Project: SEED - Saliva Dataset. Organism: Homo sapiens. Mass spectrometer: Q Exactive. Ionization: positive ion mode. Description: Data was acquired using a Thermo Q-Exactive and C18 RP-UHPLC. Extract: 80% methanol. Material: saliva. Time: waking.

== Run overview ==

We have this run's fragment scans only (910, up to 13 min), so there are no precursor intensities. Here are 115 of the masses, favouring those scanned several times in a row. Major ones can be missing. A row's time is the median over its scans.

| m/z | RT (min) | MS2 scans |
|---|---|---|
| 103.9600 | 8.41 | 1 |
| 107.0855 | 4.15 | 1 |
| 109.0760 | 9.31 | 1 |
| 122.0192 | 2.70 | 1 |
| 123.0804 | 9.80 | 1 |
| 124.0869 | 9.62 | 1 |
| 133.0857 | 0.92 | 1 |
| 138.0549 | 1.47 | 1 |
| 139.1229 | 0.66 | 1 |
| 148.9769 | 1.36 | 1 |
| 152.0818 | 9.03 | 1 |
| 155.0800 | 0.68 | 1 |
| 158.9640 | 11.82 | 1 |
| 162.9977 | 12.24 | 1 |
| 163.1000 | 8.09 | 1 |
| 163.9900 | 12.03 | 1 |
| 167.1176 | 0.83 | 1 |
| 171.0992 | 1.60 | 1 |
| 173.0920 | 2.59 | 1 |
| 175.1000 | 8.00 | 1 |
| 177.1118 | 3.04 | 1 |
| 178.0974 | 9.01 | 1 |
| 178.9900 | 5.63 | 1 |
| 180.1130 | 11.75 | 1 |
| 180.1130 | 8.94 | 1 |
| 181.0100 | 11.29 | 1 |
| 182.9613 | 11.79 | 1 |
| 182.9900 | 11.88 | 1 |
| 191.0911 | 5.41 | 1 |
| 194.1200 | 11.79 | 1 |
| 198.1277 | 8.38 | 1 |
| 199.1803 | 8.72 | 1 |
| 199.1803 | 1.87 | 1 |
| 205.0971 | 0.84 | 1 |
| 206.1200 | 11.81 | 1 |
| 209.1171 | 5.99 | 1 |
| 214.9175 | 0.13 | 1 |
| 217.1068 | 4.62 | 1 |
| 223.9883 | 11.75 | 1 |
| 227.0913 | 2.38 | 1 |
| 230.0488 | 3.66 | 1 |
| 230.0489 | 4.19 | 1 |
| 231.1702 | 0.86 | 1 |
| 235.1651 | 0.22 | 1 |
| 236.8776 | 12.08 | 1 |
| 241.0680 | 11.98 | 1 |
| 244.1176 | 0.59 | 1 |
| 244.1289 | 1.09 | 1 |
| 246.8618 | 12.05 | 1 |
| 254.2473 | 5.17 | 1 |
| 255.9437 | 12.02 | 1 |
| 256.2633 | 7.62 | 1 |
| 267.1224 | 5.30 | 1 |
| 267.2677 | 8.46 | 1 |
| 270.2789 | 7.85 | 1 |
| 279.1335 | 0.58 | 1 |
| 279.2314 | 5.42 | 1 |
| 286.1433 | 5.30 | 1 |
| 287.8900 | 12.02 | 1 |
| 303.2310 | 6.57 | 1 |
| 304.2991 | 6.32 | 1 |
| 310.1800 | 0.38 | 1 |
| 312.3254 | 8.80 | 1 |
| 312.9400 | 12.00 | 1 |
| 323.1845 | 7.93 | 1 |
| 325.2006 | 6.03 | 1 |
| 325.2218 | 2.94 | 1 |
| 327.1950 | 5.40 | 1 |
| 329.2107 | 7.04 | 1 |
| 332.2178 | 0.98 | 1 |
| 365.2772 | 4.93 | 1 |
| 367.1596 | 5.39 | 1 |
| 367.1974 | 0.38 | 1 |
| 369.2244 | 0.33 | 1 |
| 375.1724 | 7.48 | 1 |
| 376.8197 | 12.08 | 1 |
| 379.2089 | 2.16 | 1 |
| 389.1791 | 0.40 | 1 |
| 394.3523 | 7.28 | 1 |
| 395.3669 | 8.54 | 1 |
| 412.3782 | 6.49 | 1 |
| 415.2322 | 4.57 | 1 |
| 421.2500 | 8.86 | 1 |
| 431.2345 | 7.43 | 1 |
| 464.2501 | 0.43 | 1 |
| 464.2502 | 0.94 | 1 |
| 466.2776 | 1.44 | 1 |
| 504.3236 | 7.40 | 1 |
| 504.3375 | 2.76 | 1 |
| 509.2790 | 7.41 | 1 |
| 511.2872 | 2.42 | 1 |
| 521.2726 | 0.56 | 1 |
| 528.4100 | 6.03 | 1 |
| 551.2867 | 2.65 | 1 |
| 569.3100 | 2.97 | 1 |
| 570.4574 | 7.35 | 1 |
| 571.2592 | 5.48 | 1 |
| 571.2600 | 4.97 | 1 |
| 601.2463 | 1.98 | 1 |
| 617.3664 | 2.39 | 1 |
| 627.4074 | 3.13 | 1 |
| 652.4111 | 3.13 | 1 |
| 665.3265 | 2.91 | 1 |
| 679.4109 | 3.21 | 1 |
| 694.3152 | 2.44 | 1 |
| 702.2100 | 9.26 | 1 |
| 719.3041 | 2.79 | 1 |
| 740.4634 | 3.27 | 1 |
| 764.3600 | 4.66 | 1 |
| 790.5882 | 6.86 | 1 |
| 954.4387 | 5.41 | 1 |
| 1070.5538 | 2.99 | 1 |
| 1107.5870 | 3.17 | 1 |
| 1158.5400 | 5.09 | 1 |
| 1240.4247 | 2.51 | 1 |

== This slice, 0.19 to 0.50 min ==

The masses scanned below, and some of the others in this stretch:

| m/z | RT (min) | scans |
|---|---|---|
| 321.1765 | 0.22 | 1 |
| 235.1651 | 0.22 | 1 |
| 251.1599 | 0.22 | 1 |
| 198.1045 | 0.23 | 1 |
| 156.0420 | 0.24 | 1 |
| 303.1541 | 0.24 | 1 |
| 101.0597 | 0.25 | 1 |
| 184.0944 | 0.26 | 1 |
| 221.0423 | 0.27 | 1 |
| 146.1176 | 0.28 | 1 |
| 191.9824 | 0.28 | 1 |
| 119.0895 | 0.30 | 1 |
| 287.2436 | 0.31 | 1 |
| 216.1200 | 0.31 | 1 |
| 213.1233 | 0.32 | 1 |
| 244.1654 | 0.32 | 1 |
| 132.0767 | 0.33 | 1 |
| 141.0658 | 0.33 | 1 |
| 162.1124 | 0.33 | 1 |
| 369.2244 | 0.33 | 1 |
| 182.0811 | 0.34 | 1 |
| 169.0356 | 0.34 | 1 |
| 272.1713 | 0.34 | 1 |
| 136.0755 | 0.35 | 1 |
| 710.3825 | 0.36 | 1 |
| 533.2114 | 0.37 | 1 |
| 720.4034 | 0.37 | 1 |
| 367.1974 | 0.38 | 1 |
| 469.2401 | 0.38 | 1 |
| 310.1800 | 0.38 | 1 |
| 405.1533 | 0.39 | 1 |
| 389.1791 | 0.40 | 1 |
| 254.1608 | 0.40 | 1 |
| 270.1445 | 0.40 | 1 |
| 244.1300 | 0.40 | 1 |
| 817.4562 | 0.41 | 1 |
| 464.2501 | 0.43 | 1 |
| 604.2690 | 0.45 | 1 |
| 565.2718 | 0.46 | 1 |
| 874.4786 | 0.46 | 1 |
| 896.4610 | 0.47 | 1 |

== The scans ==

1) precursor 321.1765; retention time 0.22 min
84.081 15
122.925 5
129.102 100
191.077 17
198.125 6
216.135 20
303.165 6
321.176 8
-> Tentatively Ser-Lys-Ser, NCCCCC(NC(=O)C(N)CO)C(=O)NC(CO)C(=O)O or a related isomer (C12H24N4O6, [M+H]+). (p = 0.50).
Peak formulas, by exact mass: m/z 84.081 C5H10N+; m/z 129.102 C6H13N2O+; m/z 191.077 C5H11N4O4+; m/z 198.125 C9H16N3O2+; m/z 216.135 C9H18N3O3+; m/z 303.165 C12H23N4O5+ loss of H2O; m/z 321.176 C12H25N4O6+ precursor

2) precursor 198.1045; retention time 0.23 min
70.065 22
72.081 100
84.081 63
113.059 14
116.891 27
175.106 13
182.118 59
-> Fragments with one fitting formula: 84.081 C5H10N+, 72.081 C4H10N+, 70.065 C4H8N+. Commonly read as 84.081 (lysine or pipecolate immonium), 70.065 (proline immonium), though other structures fit.

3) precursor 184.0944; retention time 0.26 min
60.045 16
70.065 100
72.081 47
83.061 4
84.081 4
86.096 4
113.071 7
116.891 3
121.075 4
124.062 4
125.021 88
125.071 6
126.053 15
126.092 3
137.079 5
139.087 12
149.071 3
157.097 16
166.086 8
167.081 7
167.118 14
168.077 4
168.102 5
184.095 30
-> C7H15NNaO3+; most likely C7H15NO3 as [M+Na]+. No structure assigned. (p = 0.92).
Ranked candidates for C7H16NO3 [M+Na]+: 0.16 Carnitine, C[N+](C)(C)CC(O)CC(=O)O; 0.84 other
Peak formulas, by exact mass: m/z 60.045 C2H6NO+; m/z 70.065 C4H8N+; m/z 72.081 C4H10N+; m/z 125.021 C4H6NaO3+ loss of C3H9N; m/z 126.053 C4H9NNaO2+ loss of C3H6O; m/z 184.095 C7H15NNaO3+ precursor

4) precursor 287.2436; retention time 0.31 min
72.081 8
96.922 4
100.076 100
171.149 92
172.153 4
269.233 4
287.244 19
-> Likely N1,N12-Diacetylspermine, CC(=O)NCCCNCCCCNCCCNC(C)=O (C14H30N4O2, [M+H]+). (p = 0.73). Class: Carboximidic acids and derivatives.
Ranked candidates for C14H30N4O2 [M+H]+: 0.73 N1,N12-Diacetylspermine, CC(=O)NCCCNCCCCNCCCNC(C)=O; 0.27 other
Peak formulas, by exact mass: m/z 72.081 C4H10N+; m/z 100.076 C5H10NO+ (piece *CCCNC(C)=O); m/z 171.149 C9H19N2O+ (piece *CCCCNCCCNC(C)=O); m/z 269.233 C14H29N4O+ loss of H2O; m/z 287.244 C14H31N4O2+ precursor

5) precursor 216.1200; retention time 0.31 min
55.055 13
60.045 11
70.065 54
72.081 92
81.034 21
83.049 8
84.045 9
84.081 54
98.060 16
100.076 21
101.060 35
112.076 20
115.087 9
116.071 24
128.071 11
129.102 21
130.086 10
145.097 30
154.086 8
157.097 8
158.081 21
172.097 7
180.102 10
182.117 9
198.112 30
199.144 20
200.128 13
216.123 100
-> C10H18NO4+; most likely C10H17NO4 as [M+H]+. No structure assigned. (p = 0.80).
Peak formulas, by exact mass: m/z 55.055 C4H7+; m/z 60.045 C2H6NO+; m/z 70.065 C4H8N+; m/z 72.081 C4H10N+; m/z 81.034 C5H5O+; m/z 83.049 C5H7O+; m/z 84.045 C4H6NO+; m/z 84.081 C5H10N+; m/z 98.060 C5H8NO+; m/z 100.076 C5H10NO+; m/z 101.060 C5H9O2+; m/z 112.076 C6H10NO+; m/z 116.071 C5H10NO2+; m/z 128.071 C6H10NO2+ loss of C4H8O2; m/z 130.086 C6H12NO2+ loss of C4H6O2; m/z 154.086 C8H12NO2+ loss of C2H6O2; m/z 158.081 C7H12NO3+ loss of C3H6O; m/z 172.097 C8H14NO3+ loss of C2H4O; m/z 180.102 C10H14NO2+ loss of 2 H2O; m/z 198.112 C10H16NO3+ loss of H2O; m/z 216.123 C10H18NO4+ precursor

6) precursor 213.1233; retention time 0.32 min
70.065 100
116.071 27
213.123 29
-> Likely Pro-Pro, O=C(O)C1CCCN1C(=O)C1CCCN1 or a close isomer (C10H16N2O3, [M+H]+). (p = 0.74). Class: Carboxylic acids and derivatives.
Peak formulas, by exact mass: m/z 70.065 C4H8N+; m/z 116.071 C5H10NO2+ loss of C5H7NO; m/z 213.123 C10H17N2O3+ precursor

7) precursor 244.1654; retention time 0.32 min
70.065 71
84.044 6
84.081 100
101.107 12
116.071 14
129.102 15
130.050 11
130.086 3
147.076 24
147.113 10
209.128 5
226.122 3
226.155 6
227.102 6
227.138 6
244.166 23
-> Tentatively Lysylproline, NCCCCC(N)C(=O)N1CCCC1C(=O)O or a related isomer (C11H21N3O3, [M+H]+). (p = 0.63).
Peak formulas, by exact mass: m/z 70.065 C4H8N+; m/z 84.044 C4H6NO+; m/z 84.081 C5H10N+; m/z 101.107 C5H13N2+; m/z 116.071 C5H10NO2+; m/z 129.102 C6H13N2O+; m/z 130.050 C5H8NO3+; m/z 147.076 C5H11N2O3+ loss of C6H11N; m/z 147.113 C6H15N2O2+ loss of C5H7NO; m/z 209.128 C11H17N2O2+ loss of H2O + NH3; m/z 226.155 C11H20N3O2+ loss of H2O; m/z 227.138 C11H19N2O3+ loss of NH3; m/z 244.166 C11H22N3O3+ precursor

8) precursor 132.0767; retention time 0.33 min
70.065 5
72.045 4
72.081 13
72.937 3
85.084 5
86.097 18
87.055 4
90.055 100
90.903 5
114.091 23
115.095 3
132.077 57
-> Tentatively Creatine, CN(CC(=O)O)C(=N)N (C4H9N3O2, [M+H]+). (p = 0.67). Class: Carboxylic acids and derivatives. A better scan would help confirm this.
Ranked candidates for C4H9N3O2 [M+H]+: 0.67 Creatine, CN(CC(=O)O)C(=N)N; 0.04 2-carbamimidamidopropanoic acid, CC(NC(=N)N)C(=O)O; 0.29 other
Peak formulas, by exact mass: m/z 90.055 C3H8NO2+ loss of CH2N2; m/z 132.077 C4H10N3O2+ precursor

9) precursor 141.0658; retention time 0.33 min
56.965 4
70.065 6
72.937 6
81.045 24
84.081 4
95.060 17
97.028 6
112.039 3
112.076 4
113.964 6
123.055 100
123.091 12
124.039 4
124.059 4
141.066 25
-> Tentatively imidazole propionate, O=C(O)CCc1c[nH]cn1 (C6H8N2O2, [M+H]+). (p = 0.67).
Ranked candidates for C6H8N2O2 [M+H]+: 0.67 imidazole propionate, O=C(O)CCc1c[nH]cn1; 0.16 2-(2-methylimidazol-2-yl)acetic acid, CC1(CC(=O)O)N=CC=N1; 0.08 2-(1,2-dihydropyrazin-2-yl)acetic acid, O=C(O)CC1C=NC=CN1; 0.05 2-(1,2-dihydropyrimidin-2-yl)acetic acid, O=C(O)CC1N=CC=CN1; 0.04 other
Peak formulas, by exact mass: m/z 70.065 C4H8N+ loss of C2HNO2; m/z 81.045 C4H5N2+ loss of C2H4O2; m/z 95.060 C5H7N2+ loss of CH2O2; m/z 97.028 C5H5O2+ loss of CH4N2; m/z 123.055 C6H7N2O+ loss of H2O; m/z 124.039 C6H6NO2+ loss of NH3; m/z 141.066 C6H9N2O2+ precursor

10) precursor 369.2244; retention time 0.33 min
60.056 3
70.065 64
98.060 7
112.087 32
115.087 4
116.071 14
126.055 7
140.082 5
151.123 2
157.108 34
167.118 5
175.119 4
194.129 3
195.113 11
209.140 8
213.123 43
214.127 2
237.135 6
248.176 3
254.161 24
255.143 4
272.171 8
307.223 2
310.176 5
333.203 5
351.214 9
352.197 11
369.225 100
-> Likely H-arg-pro-pro-oh sulfate salt, NC(N)=NCCCC(N)C(=O)N1CCCC1C(=O)N1CCCC1C(=O)O or a close isomer (C16H28N6O4, [M+H]+). (p = 0.76). Class: Polypeptides.
Peak formulas, by exact mass: m/z 70.065 C4H8N+; m/z 98.060 C5H8NO+; m/z 112.087 C5H10N3+; m/z 115.087 C5H11N2O+; m/z 116.071 C5H10NO2+; m/z 126.055 C6H8NO2+; m/z 140.082 C6H10N3O+; m/z 157.108 C6H13N4O+; m/z 167.118 C9H15N2O+; m/z 175.119 C6H15N4O2+; m/z 194.129 C10H16N3O+; m/z 195.113 C10H15N2O2+; m/z 209.140 C10H17N4O+; m/z 213.123 C10H17N2O3+; m/z 237.135 C11H17N4O2+; m/z 248.176 C14H22N3O+; m/z 254.161 C11H20N5O2+; m/z 272.171 C11H22N5O3+ loss of C5H7NO; m/z 310.176 C15H24N3O4+ loss of CH5N3; m/z 333.203 C16H25N6O2+ loss of 2 H2O; m/z 351.214 C16H27N6O3+ loss of H2O; m/z 352.197 C16H26N5O4+ loss of NH3; m/z 369.225 C16H29N6O4+ precursor

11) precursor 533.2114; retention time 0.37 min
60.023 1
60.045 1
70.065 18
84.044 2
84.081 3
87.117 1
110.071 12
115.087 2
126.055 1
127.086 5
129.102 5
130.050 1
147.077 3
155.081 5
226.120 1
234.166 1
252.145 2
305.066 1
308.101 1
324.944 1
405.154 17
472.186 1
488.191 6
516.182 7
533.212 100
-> Best ion formula, uncertain: C25H30N6NaO6+. A better scan would help confirm this. (p = 0.75).
Peak formulas, by exact mass: m/z 60.045 C2H6NO+; m/z 70.065 C4H8N+; m/z 84.044 C4H6NO+; m/z 84.081 C5H10N+; m/z 87.117 C6H15+; m/z 110.071 C5H8N3+; m/z 115.087 C5H11N2O+; m/z 126.055 C6H8NO2+; m/z 127.086 C6H11N2O+; m/z 129.102 C6H13N2O+; m/z 130.050 C5H8NO3+; m/z 147.077 C5H11N2O3+; m/z 155.081 C7H11N2O2+; m/z 226.120 C13H17NNaO+; m/z 252.145 C11H18N5O2+; m/z 305.066 C16H9N4O3+; m/z 308.101 C15H15N3NaO3+; m/z 405.154 C20H22N4NaO4+; m/z 488.191 C24H27N5NaO5+ loss of CH3NO; m/z 533.212 C25H30N6NaO6+ precursor

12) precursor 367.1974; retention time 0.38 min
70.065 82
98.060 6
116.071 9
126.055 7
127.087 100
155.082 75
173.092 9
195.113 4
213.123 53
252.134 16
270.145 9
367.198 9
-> Tentatively NCC(=O)N1CCCC1C(=O)N1CCCC1C(=O)N1CCCC1C(=O)O or a related isomer (C17H26N4O5, [M+H]+). (p = 0.65). Class: Polypeptides.
Peak formulas, by exact mass: m/z 70.065 C4H8N+; m/z 98.060 C5H8NO+; m/z 116.071 C5H10NO2+; m/z 126.055 C6H8NO2+; m/z 127.087 C6H11N2O+; m/z 155.082 C7H11N2O2+; m/z 173.092 C7H13N2O3+; m/z 213.123 C10H17N2O3+; m/z 252.134 C12H18N3O3+; m/z 270.145 C12H20N3O4+ loss of C5H7NO; m/z 367.198 C17H27N4O5+ precursor

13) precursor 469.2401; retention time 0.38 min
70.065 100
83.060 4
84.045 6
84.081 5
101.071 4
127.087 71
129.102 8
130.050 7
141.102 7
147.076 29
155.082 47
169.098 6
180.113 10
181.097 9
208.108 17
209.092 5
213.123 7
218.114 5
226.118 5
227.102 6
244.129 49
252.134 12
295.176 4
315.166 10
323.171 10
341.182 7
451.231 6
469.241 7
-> C20H33N6O7+; most likely C20H32N6O7 as [M+H]+. No structure assigned. (p = 0.92). Class: Polypeptides.
Ranked candidates for C20H32N6O7 [M+H]+: 0.20 NC(=O)CCC(N)C(=O)NC(CCC(N)=O)C(=O)N1CCCC1C(=O)N1CCCC1C(=O)O (in silico); 0.80 other
Peak formulas, by exact mass: m/z 70.065 C4H8N+; m/z 83.060 C4H7N2+; m/z 84.045 C4H6NO+; m/z 84.081 C5H10N+; m/z 101.071 C4H9N2O+; m/z 127.087 C6H11N2O+; m/z 129.102 C6H13N2O+; m/z 130.050 C5H8NO3+; m/z 141.102 C7H13N2O+; m/z 147.076 C5H11N2O3+; m/z 155.082 C7H11N2O2+; m/z 169.098 C8H13N2O2+; m/z 180.113 C9H14N3O+; m/z 181.097 C9H13N2O2+; m/z 208.108 C10H14N3O2+; m/z 209.092 C10H13N2O3+; m/z 213.123 C10H17N2O3+; m/z 218.114 C8H16N3O4+; m/z 226.118 C10H16N3O3+; m/z 227.102 C10H15N2O4+; m/z 244.129 C10H18N3O4+; m/z 252.134 C12H18N3O3+; m/z 315.166 C13H23N4O5+; m/z 323.171 C15H23N4O4+; m/z 341.182 C15H25N4O5+; m/z 451.231 C20H31N6O6+ loss of H2O; m/z 469.241 C20H33N6O7+ precursor

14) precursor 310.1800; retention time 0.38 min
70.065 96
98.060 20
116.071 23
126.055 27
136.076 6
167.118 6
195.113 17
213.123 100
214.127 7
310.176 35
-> Fragments with one fitting formula: 136.076 C8H10NO+, 126.055 C6H8NO2+, 116.071 C5H10NO2+, 98.060 C5H8NO+, 70.065 C4H8N+. Commonly read as 70.065 (proline immonium), though other structures fit.

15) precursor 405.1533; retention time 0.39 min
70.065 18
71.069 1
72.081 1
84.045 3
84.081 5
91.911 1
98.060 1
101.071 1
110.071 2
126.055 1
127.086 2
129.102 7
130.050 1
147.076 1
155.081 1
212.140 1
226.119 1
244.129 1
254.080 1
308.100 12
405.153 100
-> Elutes with scan 12, and together they fit one molecule, C17H26N4O5, as [M+H]+ there and [M+K]+ here. That would make the ion C17H26KN4O5+.
Peak formulas, by exact mass: m/z 70.065 C4H8N+; m/z 72.081 C4H10N+; m/z 84.045 C4H6NO+; m/z 84.081 C5H10N+; m/z 110.071 C5H8N3+; m/z 127.086 C6H11N2O+; m/z 129.102 C6H13N2O+; m/z 155.081 C7H11N2O2+; m/z 226.119 C10H16N3O3+; m/z 244.129 C10H18N3O4+; m/z 308.100 C12H19KN3O4+ loss of C5H7NO; m/z 405.153 C17H26KN4O5+ precursor

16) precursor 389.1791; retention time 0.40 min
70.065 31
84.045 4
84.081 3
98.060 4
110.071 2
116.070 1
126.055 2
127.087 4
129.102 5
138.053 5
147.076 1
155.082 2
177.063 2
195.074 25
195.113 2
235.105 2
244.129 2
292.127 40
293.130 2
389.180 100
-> Elutes with scan 12, and the two masses fit one molecule, C17H26N4O5, as [M+H]+ there and [M+Na]+ here. Tentatively NCC(=O)N1CCCC1C(=O)N1CCCC1C(=O)N1CCCC1C(=O)O or a related isomer (C17H26N4O5, [M+Na]+). (p = 0.53). Class: Polypeptides.
Peak formulas, by exact mass: m/z 70.065 C4H8N+; m/z 84.045 C4H6NO+; m/z 84.081 C5H10N+; m/z 98.060 C5H8NO+; m/z 110.071 C5H8N3+; m/z 126.055 C6H8NO2+; m/z 127.087 C6H11N2O+; m/z 129.102 C6H13N2O+; m/z 138.053 C5H9NNaO2+; m/z 155.082 C7H11N2O2+; m/z 177.063 C7H10N2NaO2+; m/z 195.074 C7H12N2NaO3+; m/z 195.113 C10H15N2O2+; m/z 235.105 C10H16N2NaO3+; m/z 292.127 C12H19N3NaO4+ loss of C5H7NO; m/z 389.180 C17H26N4NaO5+ precursor

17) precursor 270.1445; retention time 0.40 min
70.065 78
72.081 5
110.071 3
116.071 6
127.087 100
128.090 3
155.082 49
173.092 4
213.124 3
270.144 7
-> Composition C12H20N3O4+; not identified further. (p = 1.00). Class: Polypeptides.
Peak formulas, by exact mass: m/z 70.065 C4H8N+; m/z 72.081 C4H10N+; m/z 116.071 C5H10NO2+; m/z 127.087 C6H11N2O+; m/z 155.082 C7H11N2O2+; m/z 270.144 C12H20N3O4+ precursor

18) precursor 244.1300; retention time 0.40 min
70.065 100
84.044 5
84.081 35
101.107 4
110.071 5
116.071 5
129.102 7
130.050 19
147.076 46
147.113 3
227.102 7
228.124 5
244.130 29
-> Likely Pro-Gln, NC(=O)CCC(NC(=O)C1CCCN1)C(=O)O or a close isomer (C10H17N3O4, [M+H]+). (p = 0.80). Class: Carboxylic acids and derivatives.
Peak formulas, by exact mass: m/z 70.065 C4H8N+; m/z 84.044 C4H6NO+; m/z 84.081 C5H10N+; m/z 101.107 C5H13N2+; m/z 110.071 C5H8N3+; m/z 116.071 C5H10NO2+; m/z 129.102 C6H13N2O+; m/z 130.050 C5H8NO3+; m/z 147.076 C5H11N2O3+ loss of C5H7NO; m/z 227.102 C10H15N2O4+ loss of NH3; m/z 244.130 C10H18N3O4+ precursor

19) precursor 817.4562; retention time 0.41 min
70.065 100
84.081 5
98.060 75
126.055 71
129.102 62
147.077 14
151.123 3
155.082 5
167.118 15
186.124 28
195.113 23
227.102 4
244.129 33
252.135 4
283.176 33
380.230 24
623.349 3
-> C38H61N10O10+; most likely C38H60N10O10 as [M+H]+. No structure assigned. (p = 0.86).
Peak formulas, by exact mass: m/z 70.065 C4H8N+; m/z 84.081 C5H10N+; m/z 98.060 C5H8NO+; m/z 126.055 C6H8NO2+; m/z 129.102 C6H13N2O+; m/z 147.077 C5H11N2O3+; m/z 155.082 C7H11N2O2+; m/z 167.118 C9H15N2O+; m/z 186.124 C8H16N3O2+; m/z 195.113 C10H15N2O2+; m/z 227.102 C10H15N2O4+; m/z 244.129 C10H18N3O4+; m/z 252.135 C12H18N3O3+

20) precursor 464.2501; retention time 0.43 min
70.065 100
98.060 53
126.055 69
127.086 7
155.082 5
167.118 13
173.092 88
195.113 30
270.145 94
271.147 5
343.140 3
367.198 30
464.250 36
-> Likely O=C(O)CNC(=O)C1CCCN1C(=O)C1CCCN1C(=O)C1CCCN1C(=O)C1CCCN1 or a close isomer (C22H33N5O6, [M+H]+). (p = 0.74).
Peak formulas, by exact mass: m/z 70.065 C4H8N+; m/z 98.060 C5H8NO+; m/z 126.055 C6H8NO2+; m/z 127.086 C6H11N2O+; m/z 155.082 C7H11N2O2+; m/z 167.118 C9H15N2O+; m/z 173.092 C7H13N2O3+; m/z 195.113 C10H15N2O2+; m/z 270.145 C12H20N3O4+; m/z 367.198 C17H27N4O5+ loss of C5H7NO; m/z 464.250 C22H34N5O6+ precursor

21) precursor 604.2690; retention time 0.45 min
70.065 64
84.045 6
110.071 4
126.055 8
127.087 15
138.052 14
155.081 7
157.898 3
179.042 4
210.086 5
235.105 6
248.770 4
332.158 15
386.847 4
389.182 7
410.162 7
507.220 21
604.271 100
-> C25H39N7NaO9+; most likely C25H39N7O9 as [M+Na]+. No structure assigned. (p = 0.83). Class: Polypeptides. This ion alone may not settle the call.
Peak formulas, by exact mass: m/z 70.065 C4H8N+; m/z 84.045 C4H6NO+; m/z 110.071 C5H8N3+; m/z 126.055 C6H8NO2+; m/z 127.087 C6H11N2O+; m/z 155.081 C7H11N2O2+; m/z 179.042 C6H8N2NaO3+; m/z 235.105 C10H16N2NaO3+; m/z 604.271 C25H39N7NaO9+ precursor

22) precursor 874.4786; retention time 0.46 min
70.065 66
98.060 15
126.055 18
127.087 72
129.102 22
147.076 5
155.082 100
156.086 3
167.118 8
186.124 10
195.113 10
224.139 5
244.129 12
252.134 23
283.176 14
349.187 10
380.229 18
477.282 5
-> C40H64N11O11+; most likely C40H63N11O11 as [M+H]+. No structure assigned. (p = 0.86).
Ranked candidates for C40H63N11O11 [M+H]+: 0.14 NCCCCC(NC(=O)CNC(=O)C1CCCN1C(=O)C1CCCN1C(=O)C1CCCN1C(=O)C1CCCN1C(=O)CN)C(=O)N1CCCC1C(=O)NC(CCC(N)=O)C(=O)O (in silico); 0.86 other
Peak formulas, by exact mass: m/z 70.065 C4H8N+; m/z 98.060 C5H8NO+; m/z 126.055 C6H8NO2+; m/z 127.087 C6H11N2O+; m/z 129.102 C6H13N2O+; m/z 147.076 C5H11N2O3+; m/z 155.082 C7H11N2O2+; m/z 167.118 C9H15N2O+; m/z 186.124 C8H16N3O2+; m/z 195.113 C10H15N2O2+; m/z 224.139 C11H18N3O2+; m/z 244.129 C10H18N3O4+; m/z 252.134 C12H18N3O3+

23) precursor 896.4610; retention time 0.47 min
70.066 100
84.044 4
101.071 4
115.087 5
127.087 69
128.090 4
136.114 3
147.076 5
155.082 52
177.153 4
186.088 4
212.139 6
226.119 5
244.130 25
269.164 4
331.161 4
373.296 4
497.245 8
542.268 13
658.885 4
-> Elutes with scan 22, and the two masses fit one molecule, C40H63N11O11, as [M+H]+ there and [M+Na]+ here. That would make the ion C40H63N11NaO11+.
Peak formulas, by exact mass: m/z 70.066 C4H8N+; m/z 115.087 C5H11N2O+; m/z 127.087 C6H11N2O+; m/z 147.076 C5H11N2O3+; m/z 155.082 C7H11N2O2+; m/z 212.139 C10H18N3O2+; m/z 226.119 C10H16N3O3+

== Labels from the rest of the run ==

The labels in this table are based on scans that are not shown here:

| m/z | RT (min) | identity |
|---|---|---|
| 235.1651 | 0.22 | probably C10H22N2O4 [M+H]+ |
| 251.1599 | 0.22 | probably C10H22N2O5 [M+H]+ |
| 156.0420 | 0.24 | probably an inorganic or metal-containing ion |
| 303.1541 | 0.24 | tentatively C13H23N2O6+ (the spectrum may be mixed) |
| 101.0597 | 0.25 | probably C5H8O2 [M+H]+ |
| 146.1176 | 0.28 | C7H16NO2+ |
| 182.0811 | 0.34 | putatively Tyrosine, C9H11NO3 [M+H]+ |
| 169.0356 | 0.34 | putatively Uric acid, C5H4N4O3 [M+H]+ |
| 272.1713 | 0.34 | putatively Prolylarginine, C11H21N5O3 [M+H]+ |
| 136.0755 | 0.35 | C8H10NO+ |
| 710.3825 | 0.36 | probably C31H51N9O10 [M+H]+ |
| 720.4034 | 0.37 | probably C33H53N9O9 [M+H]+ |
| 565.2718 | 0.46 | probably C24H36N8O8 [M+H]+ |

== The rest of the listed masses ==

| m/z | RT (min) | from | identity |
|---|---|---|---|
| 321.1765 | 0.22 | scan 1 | tentatively Ser-Lys-Ser or an isomer, C12H24N4O6 [M+H]+ |
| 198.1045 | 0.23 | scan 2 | unknown |
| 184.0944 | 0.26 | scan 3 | probably C7H15NO3 [M+Na]+ |
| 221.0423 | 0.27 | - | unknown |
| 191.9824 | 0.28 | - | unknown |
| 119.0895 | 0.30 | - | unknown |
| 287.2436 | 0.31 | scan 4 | likely N1,N12-Diacetylspermine, C14H30N4O2 [M+H]+ |
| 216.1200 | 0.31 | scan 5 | probably C10H17NO4 [M+H]+ |
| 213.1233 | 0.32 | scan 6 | likely Pro-Pro or an isomer, C10H16N2O3 [M+H]+ |
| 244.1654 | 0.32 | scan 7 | tentatively Lysylproline or an isomer, C11H21N3O3 [M+H]+ |
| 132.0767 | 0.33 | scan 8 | tentatively Creatine, C4H9N3O2 [M+H]+ |
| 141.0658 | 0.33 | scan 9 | tentatively imidazole propionate, C6H8N2O2 [M+H]+ |
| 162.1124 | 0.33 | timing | probably [M+H]+ of the molecule that gives 184.0944 (C7H15NO3) |
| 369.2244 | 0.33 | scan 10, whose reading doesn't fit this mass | unknown |
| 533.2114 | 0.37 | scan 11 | tentatively C25H30N6NaO6+ |
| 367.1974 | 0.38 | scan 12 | tentatively NCC(=O)N1CCCC1C(=O)N1CCCC1C(=O)N1CCCC1C(=O)O or an isomer, C17H26N4O5 [M+H]+ |
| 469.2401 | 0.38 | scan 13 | probably C20H32N6O7 [M+H]+ |
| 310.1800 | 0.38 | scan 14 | unknown |
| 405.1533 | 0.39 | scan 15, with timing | probably [M+K]+ of the molecule that gives 367.1974 (tentatively NCC(=O)N1CCCC1C(=O)N1CCCC1C(=O)N1CCCC1C(=O)O or an isomer) |
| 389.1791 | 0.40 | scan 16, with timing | probably [M+Na]+ of the molecule that gives 367.1974 (tentatively NCC(=O)N1CCCC1C(=O)N1CCCC1C(=O)N1CCCC1C(=O)O or an isomer) |
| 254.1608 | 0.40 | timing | probably [M+H-H2O]+ of the molecule that gives 272.1713 (putatively Prolylarginine) |
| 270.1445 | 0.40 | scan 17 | C12H20N3O4+ |
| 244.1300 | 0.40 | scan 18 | likely Pro-Gln or an isomer, C10H17N3O4 [M+H]+ |
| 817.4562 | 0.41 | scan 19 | probably C38H60N10O10 [M+H]+ |
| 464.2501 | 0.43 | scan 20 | likely O=C(O)CNC(=O)C1CCCN1C(=O)C1CCCN1C(=O)C1CCCN1C(=O)C1CCCN1 or an isomer, C22H33N5O6 [M+H]+ |
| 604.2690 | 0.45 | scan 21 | probably C25H39N7O9 [M+Na]+ |
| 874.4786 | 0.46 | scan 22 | probably C40H63N11O11 [M+H]+ |
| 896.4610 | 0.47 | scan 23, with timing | probably [M+Na]+ of the molecule that gives 874.4786 (C40H63N11O11) |

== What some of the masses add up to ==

- At 0.26 min, 2 masses probably come from one molecule, C7H15NO3: 184.0944 [M+Na]+ and 162.1124 [M+H]+.
- At 0.34 min, 2 masses probably come from one molecule, putatively Prolylarginine (C11H21N5O3): 272.1713 [M+H]+ and 254.1608 [M+H-H2O]+.
- At 0.38 min, 3 masses probably come from one molecule, tentatively NCC(=O)N1CCCC1C(=O)N1CCCC1C(=O)N1CCCC1C(=O)O or an isomer (C17H26N4O5): 367.1974 [M+H]+, 389.1791 [M+Na]+ and 405.1533 [M+K]+.
- At 0.46 min, 2 masses probably come from one molecule, C40H63N11O11: 874.4786 [M+H]+ and 896.4610 [M+Na]+.